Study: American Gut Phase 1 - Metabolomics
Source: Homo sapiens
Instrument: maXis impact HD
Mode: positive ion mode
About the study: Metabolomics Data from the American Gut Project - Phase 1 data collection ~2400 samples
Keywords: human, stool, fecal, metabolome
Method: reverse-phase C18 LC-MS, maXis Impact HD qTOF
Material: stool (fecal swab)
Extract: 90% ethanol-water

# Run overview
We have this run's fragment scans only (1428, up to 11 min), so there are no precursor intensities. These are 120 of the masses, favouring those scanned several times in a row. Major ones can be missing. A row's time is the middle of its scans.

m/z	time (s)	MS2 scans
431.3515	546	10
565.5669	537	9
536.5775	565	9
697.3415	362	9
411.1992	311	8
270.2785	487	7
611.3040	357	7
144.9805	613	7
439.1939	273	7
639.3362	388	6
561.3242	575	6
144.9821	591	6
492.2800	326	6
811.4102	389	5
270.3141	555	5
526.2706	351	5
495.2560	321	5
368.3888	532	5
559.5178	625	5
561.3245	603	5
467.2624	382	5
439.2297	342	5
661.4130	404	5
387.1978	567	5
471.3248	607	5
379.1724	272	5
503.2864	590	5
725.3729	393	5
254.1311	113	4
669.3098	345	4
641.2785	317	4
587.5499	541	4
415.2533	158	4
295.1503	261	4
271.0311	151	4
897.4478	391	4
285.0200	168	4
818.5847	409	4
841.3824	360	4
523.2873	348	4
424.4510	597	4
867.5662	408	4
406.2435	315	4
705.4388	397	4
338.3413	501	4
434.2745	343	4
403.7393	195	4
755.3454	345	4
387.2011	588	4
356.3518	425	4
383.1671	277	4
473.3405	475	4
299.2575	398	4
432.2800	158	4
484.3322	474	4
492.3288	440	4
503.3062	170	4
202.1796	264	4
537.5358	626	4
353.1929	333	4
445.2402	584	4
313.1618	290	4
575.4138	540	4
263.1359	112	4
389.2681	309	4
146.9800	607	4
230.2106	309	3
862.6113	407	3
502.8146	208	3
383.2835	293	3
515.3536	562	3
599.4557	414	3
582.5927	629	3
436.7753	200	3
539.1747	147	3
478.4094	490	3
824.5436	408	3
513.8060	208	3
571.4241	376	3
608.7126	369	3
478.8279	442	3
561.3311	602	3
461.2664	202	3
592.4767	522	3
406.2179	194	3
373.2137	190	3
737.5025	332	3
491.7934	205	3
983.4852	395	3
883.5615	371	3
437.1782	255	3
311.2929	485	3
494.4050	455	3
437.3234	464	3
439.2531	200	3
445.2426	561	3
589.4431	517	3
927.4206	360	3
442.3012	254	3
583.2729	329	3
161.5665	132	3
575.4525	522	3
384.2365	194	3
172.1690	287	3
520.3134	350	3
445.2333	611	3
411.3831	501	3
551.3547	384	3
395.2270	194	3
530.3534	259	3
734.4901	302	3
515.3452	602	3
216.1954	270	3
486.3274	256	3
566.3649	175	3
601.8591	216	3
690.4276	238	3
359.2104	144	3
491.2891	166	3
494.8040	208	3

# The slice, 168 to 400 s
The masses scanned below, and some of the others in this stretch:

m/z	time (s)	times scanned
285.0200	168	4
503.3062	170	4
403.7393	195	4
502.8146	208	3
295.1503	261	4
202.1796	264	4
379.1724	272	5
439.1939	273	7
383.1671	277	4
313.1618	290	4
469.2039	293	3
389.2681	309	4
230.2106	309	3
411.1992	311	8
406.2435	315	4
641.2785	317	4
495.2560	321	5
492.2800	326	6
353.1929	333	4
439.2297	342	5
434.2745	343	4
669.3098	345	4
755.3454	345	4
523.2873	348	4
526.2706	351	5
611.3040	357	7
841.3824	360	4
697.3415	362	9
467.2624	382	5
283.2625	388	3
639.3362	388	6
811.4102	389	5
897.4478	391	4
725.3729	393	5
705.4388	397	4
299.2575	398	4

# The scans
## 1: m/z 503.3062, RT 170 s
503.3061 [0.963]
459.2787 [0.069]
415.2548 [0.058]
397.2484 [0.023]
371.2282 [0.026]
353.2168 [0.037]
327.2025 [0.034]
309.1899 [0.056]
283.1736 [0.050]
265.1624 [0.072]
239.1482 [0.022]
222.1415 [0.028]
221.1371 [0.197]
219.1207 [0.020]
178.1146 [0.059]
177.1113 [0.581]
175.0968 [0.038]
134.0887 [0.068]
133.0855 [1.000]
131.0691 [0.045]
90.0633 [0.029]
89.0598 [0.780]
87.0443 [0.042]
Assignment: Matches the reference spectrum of undecaethylene glycol. Formula C22H46O12, ion [M+H]+, structure OCCOCCOCCOCCOCCOCCOCCOCCOCCOCCOCCO.
Assigned peaks: 503.3061 = C22H47O12+ precursor; 327.2025 = C14H31O8+; 283.1736 = C12H27O7+; 265.1624 = C12H25O6+; 239.1482 = C10H23O6+; 221.1371 = C10H21O5+; 177.1113 = C8H17O4+; 175.0968 = C8H15O4+; 133.0855 = C6H13O3+; 131.0691 = C6H11O3+; 89.0598 = C4H9O2+; 87.0443 = C4H7O2+

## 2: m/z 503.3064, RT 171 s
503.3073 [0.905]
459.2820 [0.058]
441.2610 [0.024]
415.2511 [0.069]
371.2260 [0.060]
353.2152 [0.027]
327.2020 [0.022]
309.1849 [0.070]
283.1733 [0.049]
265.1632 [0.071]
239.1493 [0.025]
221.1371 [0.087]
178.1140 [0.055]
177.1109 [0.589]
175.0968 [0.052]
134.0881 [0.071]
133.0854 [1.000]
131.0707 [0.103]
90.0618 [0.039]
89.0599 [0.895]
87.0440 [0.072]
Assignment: Level 2: undecaethylene glycol | C22H46O12 | [M+H]+ | OCCOCCOCCOCCOCCOCCOCCOCCOCCOCCOCCO.
Assigned peaks: 503.3073 = C22H47O12+ precursor; 459.2820 = C20H43O11+ loss of C2H4O; 327.2020 = C14H31O8+; 283.1733 = C12H27O7+; 265.1632 = C12H25O6+; 239.1493 = C10H23O6+; 221.1371 = C10H21O5+; 177.1109 = C8H17O4+; 175.0968 = C8H15O4+; 133.0854 = C6H13O3+; 131.0707 = C6H11O3+; 89.0599 = C4H9O2+; 87.0440 = C4H7O2+

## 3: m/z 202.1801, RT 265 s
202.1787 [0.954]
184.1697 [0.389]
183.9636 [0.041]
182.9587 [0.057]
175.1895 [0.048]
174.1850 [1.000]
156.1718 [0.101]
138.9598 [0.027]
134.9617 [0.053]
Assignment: C11H24NO2+; most likely C11H23NO2 as [M+H]+. No structure assigned. (p = 0.97).
Possible structures for C11H23NO2 [M+H]+ (probability): 0.18 CCCCCCCCN(C=O)CCO (in silico); 0.82 none of these
Assigned peaks: 202.1787 = C11H24NO2+ precursor; 184.1697 = C11H22NO+ loss of H2O; 174.1850 = C10H24NO+ loss of CO

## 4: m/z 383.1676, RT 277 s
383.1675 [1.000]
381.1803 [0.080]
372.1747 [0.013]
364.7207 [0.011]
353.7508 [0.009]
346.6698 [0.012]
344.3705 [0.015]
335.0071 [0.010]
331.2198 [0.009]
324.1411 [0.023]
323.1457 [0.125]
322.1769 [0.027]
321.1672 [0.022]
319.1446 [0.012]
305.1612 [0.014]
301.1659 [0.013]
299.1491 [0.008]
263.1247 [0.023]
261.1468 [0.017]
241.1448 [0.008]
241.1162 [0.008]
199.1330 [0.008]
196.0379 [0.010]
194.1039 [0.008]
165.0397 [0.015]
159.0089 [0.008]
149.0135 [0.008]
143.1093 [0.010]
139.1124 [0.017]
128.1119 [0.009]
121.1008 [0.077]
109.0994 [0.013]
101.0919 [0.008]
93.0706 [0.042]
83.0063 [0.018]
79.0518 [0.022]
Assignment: C17H28NaO8+; most likely C17H28O8 as [M+Na]+. No structure assigned. (p = 0.92). Class: Carboxylic acids and derivatives.
Assigned peaks: 383.1675 = C17H28NaO8+ precursor; 323.1457 = C15H24NaO6+ loss of C2H4O2; 321.1672 = C16H26NaO5+ loss of CH2O3; 301.1659 = C15H25O6+ loss of C2H3NaO2; 299.1491 = C15H23O6+ loss of C2H5NaO2; 263.1247 = C13H20NaO4+; 199.1330 = C11H19O3+; 165.0397 = C5H9O6+; 139.1124 = C9H15O+; 121.1008 = C9H13+; 93.0706 = C7H9+

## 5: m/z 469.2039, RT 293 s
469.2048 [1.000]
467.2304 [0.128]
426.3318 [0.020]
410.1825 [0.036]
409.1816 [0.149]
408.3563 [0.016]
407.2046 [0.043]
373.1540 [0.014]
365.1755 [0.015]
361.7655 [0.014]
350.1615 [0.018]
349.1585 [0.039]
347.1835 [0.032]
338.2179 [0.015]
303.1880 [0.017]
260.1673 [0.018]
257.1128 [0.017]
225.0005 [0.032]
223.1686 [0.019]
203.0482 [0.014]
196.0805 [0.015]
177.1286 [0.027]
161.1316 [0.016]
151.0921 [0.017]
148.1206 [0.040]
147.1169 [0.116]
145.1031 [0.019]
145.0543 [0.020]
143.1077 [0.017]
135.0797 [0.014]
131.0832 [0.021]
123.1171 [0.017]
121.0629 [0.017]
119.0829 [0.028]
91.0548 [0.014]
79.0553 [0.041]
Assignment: The ion is C21H34NaO10+. (p = 0.95).
Assigned peaks: 469.2048 = C21H34NaO10+ precursor; 409.1816 = C19H30NaO8+ loss of C2H4O2; 407.2046 = C20H32NaO7+ loss of CH2O3; 365.1755 = C14H30NaO9+; 257.1128 = C14H18NaO3+; 225.0005 = C7H6NaO7+; 223.1686 = C14H23O2+; 161.1316 = C12H17+; 147.1169 = C11H15+; 135.0797 = C9H11O+; 123.1171 = C9H15+; 121.0629 = C6H10NaO+; 91.0548 = C7H7+

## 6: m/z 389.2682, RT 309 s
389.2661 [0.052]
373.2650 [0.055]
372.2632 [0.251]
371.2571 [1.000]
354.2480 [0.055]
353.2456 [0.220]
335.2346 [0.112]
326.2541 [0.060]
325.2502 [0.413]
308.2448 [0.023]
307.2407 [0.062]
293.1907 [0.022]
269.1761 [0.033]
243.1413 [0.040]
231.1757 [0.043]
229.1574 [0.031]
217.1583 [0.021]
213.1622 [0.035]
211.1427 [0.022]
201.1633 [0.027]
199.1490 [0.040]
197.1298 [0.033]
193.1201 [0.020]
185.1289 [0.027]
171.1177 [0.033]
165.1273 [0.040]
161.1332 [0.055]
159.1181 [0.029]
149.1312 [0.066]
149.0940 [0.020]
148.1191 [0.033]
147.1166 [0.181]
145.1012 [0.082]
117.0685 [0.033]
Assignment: The ion is C24H37O4+. (p = 1.00).
Assigned peaks: 389.2661 = C24H37O4+ precursor; 371.2571 = C24H35O3+ loss of H2O; 353.2456 = C24H33O2+ loss of 2 H2O; 335.2346 = C24H31O+ loss of 3 H2O; 325.2502 = C23H33O+ loss of CH2O2 + H2O; 307.2407 = C23H31+; 165.1273 = C11H17O+; 149.1312 = C11H17+; 147.1166 = C11H15+; 145.1012 = C11H13+

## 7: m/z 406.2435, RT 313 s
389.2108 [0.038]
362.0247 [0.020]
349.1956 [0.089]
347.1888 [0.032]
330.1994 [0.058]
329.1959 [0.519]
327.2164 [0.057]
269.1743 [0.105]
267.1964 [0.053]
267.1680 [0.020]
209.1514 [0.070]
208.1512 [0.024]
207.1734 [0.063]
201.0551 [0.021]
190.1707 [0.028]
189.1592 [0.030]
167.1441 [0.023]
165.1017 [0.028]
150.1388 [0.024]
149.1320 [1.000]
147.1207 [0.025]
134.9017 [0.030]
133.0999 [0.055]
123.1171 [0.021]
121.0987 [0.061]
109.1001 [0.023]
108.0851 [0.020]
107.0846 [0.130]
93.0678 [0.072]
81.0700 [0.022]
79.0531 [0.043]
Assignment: C19H36NO8+; most likely C19H32O8 as [M+NH4]+. No structure assigned. (p = 0.96). Class: Carboxylic acids and derivatives.
Assigned peaks: 329.1959 = C17H29O6+ loss of C2H7NO2; 327.2164 = C18H31O5+ loss of CH5NO3; 269.1743 = C15H25O4+; 267.1964 = C16H27O3+; 207.1734 = C14H23O+; 149.1320 = C11H17+; 107.0846 = C8H11+; 79.0531 = C6H7+

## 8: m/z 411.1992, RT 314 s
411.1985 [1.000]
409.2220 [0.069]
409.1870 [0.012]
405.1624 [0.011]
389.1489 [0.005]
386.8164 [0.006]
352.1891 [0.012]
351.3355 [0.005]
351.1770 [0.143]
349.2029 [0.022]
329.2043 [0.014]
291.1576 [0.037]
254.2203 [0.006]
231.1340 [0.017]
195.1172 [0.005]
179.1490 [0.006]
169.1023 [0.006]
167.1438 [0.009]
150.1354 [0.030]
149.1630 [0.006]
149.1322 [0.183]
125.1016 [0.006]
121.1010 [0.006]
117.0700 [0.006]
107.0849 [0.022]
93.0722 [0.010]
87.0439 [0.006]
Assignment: Elutes with scan 7, and the two masses fit one molecule, C19H32O8, as [M+NH4]+ there and [M+Na]+ here. The ion is then C19H32NaO8+.
Assigned peaks: 411.1985 = C19H32NaO8+ precursor; 351.1770 = C17H28NaO6+ loss of C2H4O2; 231.1340 = C13H20NaO2+; 149.1322 = C11H17+; 107.0849 = C8H11+

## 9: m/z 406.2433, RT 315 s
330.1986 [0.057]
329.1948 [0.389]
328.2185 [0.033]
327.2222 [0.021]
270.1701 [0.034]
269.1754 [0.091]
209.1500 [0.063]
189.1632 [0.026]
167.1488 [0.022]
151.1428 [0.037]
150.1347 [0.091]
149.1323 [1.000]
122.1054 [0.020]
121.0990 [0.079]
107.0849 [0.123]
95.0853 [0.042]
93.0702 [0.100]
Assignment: C19H36NO8+; most likely C19H32O8 as [M+NH4]+. No structure assigned. (p = 0.96).
Assigned peaks: 329.1948 = C17H29O6+ loss of C2H7NO2; 269.1754 = C15H25O4+; 149.1323 = C11H17+; 107.0849 = C8H11+; 95.0853 = C7H11+; 93.0702 = C7H9+

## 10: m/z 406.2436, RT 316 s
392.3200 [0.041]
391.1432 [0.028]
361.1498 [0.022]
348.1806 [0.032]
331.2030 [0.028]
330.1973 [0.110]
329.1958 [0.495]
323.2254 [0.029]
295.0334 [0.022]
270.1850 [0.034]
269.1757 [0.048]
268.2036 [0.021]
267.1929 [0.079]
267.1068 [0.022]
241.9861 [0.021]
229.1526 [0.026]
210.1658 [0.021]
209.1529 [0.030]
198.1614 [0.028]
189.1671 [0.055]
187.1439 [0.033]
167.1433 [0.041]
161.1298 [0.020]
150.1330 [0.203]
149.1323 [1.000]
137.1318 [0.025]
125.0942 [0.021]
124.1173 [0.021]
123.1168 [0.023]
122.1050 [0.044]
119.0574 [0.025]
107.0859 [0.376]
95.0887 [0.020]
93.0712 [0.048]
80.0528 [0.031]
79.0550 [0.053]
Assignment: C19H36NO8+; most likely C19H32O8 as [M+NH4]+. No structure assigned. (p = 0.95).
Assigned peaks: 329.1958 = C17H29O6+ loss of C2H7NO2; 269.1757 = C15H25O4+; 167.1433 = C11H19O+; 149.1323 = C11H17+; 107.0859 = C8H11+; 79.0550 = C6H7+

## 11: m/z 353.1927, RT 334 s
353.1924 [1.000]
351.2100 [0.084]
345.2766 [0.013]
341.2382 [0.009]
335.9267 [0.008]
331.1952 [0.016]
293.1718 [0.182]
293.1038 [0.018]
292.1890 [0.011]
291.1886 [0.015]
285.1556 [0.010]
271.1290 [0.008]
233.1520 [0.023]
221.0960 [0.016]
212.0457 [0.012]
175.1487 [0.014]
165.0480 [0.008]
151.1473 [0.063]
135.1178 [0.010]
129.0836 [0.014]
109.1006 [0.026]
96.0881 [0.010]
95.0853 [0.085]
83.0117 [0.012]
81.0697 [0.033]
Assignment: C17H30NaO6+; most likely C17H30O6 as [M+Na]+. No structure assigned. (p = 0.96).
Possible structures for C17H30O6 [M+Na]+ (probability): 0.11 (3,7-diacetyloxy-2,8-dimethylnonan-5-yl) acetate, CC(=O)OC(CC(OC(C)=O)C(C)C)CC(OC(C)=O)C(C)C; 0.11 2,2-bis(acetyloxymethyl)nonyl acetate, CCCCCCCC(COC(C)=O)(COC(C)=O)COC(C)=O; 0.78 none of these
Assigned peaks: 353.1924 = C17H30NaO6+ precursor; 293.1718 = C15H26NaO4+ loss of C2H4O2; 175.1487 = C13H19+; 151.1473 = C11H19+; 109.1006 = C8H13+; 95.0853 = C7H11+; 83.0117 = C4H3O2+; 81.0697 = C6H9+

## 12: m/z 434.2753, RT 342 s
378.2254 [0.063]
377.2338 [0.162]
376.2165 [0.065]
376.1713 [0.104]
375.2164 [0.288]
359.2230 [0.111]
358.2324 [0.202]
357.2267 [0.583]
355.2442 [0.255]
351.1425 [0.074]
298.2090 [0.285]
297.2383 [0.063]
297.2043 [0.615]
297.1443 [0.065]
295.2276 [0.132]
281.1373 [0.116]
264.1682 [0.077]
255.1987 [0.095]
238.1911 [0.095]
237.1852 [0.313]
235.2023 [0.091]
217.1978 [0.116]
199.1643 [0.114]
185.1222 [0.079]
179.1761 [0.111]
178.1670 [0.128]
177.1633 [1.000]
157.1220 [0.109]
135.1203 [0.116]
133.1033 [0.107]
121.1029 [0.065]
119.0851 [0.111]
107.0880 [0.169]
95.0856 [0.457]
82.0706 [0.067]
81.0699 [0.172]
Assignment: C21H40NO8+; most likely C21H36O8 as [M+NH4]+. No structure assigned. (p = 0.95).
Possible structures for C21H36O8 [M+NH4]+ (probability): 0.07 [7-acetyloxy-4,4-bis(3-acetyloxypropyl)heptyl] acetate, CC(=O)OCCCC(CCCOC(C)=O)(CCCOC(C)=O)CCCOC(C)=O; 0.05 [(2S,3S,4R)-2,3,4-triacetyloxytridecyl] acetate, CCCCCCCCCC(OC(C)=O)C(OC(C)=O)C(COC(C)=O)OC(C)=O; 0.88 none of these
Assigned peaks: 357.2267 = C19H33O6+ loss of C2H7NO2; 297.2043 = C17H29O4+; 295.2276 = C18H31O3+; 237.1852 = C15H25O2+; 177.1633 = C13H21+; 157.1220 = C9H17O2+; 119.0851 = C9H11+; 95.0856 = C7H11+; 81.0699 = C6H9+

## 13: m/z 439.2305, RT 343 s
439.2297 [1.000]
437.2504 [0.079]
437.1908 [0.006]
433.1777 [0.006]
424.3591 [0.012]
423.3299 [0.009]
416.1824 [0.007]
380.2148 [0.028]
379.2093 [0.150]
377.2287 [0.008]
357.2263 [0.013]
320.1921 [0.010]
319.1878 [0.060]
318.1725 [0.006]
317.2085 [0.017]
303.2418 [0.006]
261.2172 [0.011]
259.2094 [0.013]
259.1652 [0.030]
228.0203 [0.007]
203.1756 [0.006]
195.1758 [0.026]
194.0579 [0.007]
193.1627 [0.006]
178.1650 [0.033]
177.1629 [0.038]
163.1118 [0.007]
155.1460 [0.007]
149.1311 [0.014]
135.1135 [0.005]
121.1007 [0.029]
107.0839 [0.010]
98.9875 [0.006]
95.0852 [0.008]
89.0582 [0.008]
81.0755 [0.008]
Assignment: Appears at about the same time as scan 12, and the two masses fit one molecule, C21H36O8, as [M+NH4]+ there and [M+Na]+ here. That would make the ion C21H36NaO8+.
Assigned peaks: 439.2297 = C21H36NaO8+ precursor; 379.2093 = C19H32NaO6+ loss of C2H4O2; 377.2287 = C20H34NaO5+ loss of CH2O3; 317.2085 = C18H30NaO3+; 261.2172 = C16H30NaO+; 259.1652 = C15H24NaO2+; 177.1629 = C13H21+; 163.1118 = C11H15O+; 121.1007 = C9H13+; 95.0852 = C7H11+

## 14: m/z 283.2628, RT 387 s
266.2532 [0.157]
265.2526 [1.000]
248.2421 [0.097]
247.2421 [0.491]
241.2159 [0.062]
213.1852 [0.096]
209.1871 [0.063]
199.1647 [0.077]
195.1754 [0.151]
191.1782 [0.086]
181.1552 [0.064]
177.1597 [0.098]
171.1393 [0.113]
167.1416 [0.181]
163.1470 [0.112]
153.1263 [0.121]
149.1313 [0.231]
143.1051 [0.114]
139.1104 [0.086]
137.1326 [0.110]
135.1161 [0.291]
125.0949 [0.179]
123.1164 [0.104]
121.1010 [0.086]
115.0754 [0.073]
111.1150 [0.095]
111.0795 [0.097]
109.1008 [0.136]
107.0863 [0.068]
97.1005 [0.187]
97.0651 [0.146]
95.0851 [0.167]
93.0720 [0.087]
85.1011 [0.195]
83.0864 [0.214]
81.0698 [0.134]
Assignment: The ion is C18H35O2+. (p = 1.00).
Assigned peaks: 265.2526 = C18H33O+ loss of H2O; 247.2421 = C18H31+ loss of 2 H2O; 241.2159 = C15H29O2+ loss of C3H6; 213.1852 = C13H25O2+ loss of C5H10; 153.1263 = C10H17O+; 149.1313 = C11H17+; 137.1326 = C10H17+; 135.1161 = C10H15+; 125.0949 = C8H13O+; 123.1164 = C9H15+; 121.1010 = C9H13+; 115.0754 = C6H11O2+; 111.0795 = C7H11O+; 109.1008 = C8H13+; 107.0863 = C8H11+; 97.1005 = C7H13+; 97.0651 = C6H9O+; 95.0851 = C7H11+; 85.1011 = C6H13+; 81.0698 = C6H9+

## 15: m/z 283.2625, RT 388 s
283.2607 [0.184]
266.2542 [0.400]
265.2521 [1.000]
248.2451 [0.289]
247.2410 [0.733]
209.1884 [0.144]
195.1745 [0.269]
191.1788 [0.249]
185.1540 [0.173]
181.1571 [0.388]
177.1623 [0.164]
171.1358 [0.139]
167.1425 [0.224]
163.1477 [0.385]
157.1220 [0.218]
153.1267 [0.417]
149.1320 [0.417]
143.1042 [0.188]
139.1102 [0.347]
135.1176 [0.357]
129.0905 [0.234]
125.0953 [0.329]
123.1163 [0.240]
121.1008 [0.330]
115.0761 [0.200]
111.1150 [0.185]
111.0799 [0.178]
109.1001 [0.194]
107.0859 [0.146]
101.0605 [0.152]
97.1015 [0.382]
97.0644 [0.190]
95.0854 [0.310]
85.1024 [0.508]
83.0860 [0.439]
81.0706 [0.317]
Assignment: The ion is C18H35O2+. (p = 1.00).
Assigned peaks: 283.2607 = C18H35O2+ precursor; 265.2521 = C18H33O+ loss of H2O; 247.2410 = C18H31+ loss of 2 H2O; 209.1884 = C14H25O+ loss of C4H10O; 195.1745 = C13H23O+ loss of C5H12O; 185.1540 = C11H21O2+ loss of C7H14; 167.1425 = C11H19O+; 157.1220 = C9H17O2+; 153.1267 = C10H17O+; 149.1320 = C11H17+; 129.0905 = C7H13O2+; 125.0953 = C8H13O+; 123.1163 = C9H15+; 121.1008 = C9H13+; 115.0761 = C6H11O2+; 111.0799 = C7H11O+; 109.1001 = C8H13+; 107.0859 = C8H11+; 101.0605 = C5H9O2+; 97.1015 = C7H13+; 97.0644 = C6H9O+; 95.0854 = C7H11+; 83.0860 = C6H11+; 81.0706 = C6H9+

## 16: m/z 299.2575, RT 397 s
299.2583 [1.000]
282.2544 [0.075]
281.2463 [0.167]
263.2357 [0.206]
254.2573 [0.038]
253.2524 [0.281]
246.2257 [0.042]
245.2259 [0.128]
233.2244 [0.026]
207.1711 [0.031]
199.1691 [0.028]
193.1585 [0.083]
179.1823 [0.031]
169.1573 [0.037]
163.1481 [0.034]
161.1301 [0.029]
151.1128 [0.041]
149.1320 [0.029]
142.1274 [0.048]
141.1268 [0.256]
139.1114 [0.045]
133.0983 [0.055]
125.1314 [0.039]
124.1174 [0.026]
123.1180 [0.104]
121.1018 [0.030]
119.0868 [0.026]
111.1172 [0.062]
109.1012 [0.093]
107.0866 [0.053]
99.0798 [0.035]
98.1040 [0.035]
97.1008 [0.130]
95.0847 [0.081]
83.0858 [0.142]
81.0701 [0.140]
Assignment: The ion is C18H35O3+. (p = 1.00).
Assigned peaks: 299.2583 = C18H35O3+ precursor; 281.2463 = C18H33O2+ loss of H2O; 263.2357 = C18H31O+ loss of 2 H2O; 253.2524 = C17H33O+ loss of CH2O2; 245.2259 = C18H29+ loss of 3 H2O; 199.1691 = C12H23O2+; 163.1481 = C12H19+; 149.1320 = C11H17+; 141.1268 = C9H17O+; 139.1114 = C9H15O+; 125.1314 = C9H17+; 121.1018 = C9H13+; 111.1172 = C8H15+; 109.1012 = C8H13+; 99.0798 = C6H11O+; 97.1008 = C7H13+; 95.0847 = C7H11+; 83.0858 = C6H11+; 81.0701 = C6H9+

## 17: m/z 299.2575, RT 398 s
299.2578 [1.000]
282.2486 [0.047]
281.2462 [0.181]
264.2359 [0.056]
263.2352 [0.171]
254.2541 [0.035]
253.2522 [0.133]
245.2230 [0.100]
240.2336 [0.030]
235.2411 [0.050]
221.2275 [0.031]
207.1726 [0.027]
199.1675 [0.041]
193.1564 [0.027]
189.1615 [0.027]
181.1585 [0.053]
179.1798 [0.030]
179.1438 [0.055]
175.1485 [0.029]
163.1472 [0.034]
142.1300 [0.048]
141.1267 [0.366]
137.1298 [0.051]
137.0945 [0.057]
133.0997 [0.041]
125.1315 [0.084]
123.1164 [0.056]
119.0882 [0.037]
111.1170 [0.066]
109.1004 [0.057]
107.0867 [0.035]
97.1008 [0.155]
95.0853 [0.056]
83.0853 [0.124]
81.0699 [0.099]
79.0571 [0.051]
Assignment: The ion is C18H35O3+. (p = 1.00).
Assigned peaks: 299.2578 = C18H35O3+ precursor; 281.2462 = C18H33O2+ loss of H2O; 263.2352 = C18H31O+ loss of 2 H2O; 253.2522 = C17H33O+ loss of CH2O2; 235.2411 = C17H31+ loss of CH2O2 + H2O; 181.1585 = C12H21O+; 179.1798 = C13H23+; 163.1472 = C12H19+; 141.1267 = C9H17O+; 125.1315 = C9H17+; 123.1164 = C9H15+; 111.1170 = C8H15+; 109.1004 = C8H13+; 97.1008 = C7H13+; 95.0853 = C7H11+; 83.0853 = C6H11+; 81.0699 = C6H9+

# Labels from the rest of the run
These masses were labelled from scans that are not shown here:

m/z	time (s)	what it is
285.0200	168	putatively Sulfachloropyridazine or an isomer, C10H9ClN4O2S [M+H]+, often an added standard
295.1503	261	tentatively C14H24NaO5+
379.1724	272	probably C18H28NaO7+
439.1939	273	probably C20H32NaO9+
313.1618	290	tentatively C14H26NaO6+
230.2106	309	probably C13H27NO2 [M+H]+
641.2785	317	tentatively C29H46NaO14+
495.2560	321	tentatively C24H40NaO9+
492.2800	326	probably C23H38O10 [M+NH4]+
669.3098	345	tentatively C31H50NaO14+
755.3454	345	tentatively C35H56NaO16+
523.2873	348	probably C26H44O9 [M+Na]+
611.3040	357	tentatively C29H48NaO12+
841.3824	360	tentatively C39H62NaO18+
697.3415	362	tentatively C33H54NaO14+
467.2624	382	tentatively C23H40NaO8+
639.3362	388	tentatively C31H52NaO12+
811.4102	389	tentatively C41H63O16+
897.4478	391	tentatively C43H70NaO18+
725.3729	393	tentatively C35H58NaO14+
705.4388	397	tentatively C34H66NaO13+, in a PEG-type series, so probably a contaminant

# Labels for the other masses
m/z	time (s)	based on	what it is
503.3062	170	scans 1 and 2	putatively undecaethylene glycol, C22H46O12 [M+H]+, usually a lab contaminant
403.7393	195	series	likely a PEG-type polymer or detergent, one of a series with steps of C2H4O
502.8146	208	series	likely a PEG-type polymer or detergent, one of a series with steps of C2H4O
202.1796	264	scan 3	probably C11H23NO2 [M+H]+
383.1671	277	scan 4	probably C17H28O8 [M+Na]+
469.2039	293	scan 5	C21H34NaO10+
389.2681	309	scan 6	C24H37O4+
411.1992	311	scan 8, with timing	probably [M+Na]+ of the molecule that gives 406.2435 (C19H32O8)
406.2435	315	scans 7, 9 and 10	probably C19H32O8 [M+NH4]+
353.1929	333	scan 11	probably C17H30O6 [M+Na]+
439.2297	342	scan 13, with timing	probably [M+Na]+ of the molecule that gives 434.2745 (C21H36O8)
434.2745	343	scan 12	probably C21H36O8 [M+NH4]+
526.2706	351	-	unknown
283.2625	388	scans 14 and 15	C18H35O2+
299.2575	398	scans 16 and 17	C18H35O3+

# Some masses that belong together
- At 315 s, 2 masses probably come from one molecule, C19H32O8: 406.2435 [M+NH4]+ and 411.1992 [M+Na]+.
- At 343 s, 2 masses probably come from one molecule, C21H36O8: 434.2745 [M+NH4]+ and 439.2297 [M+Na]+.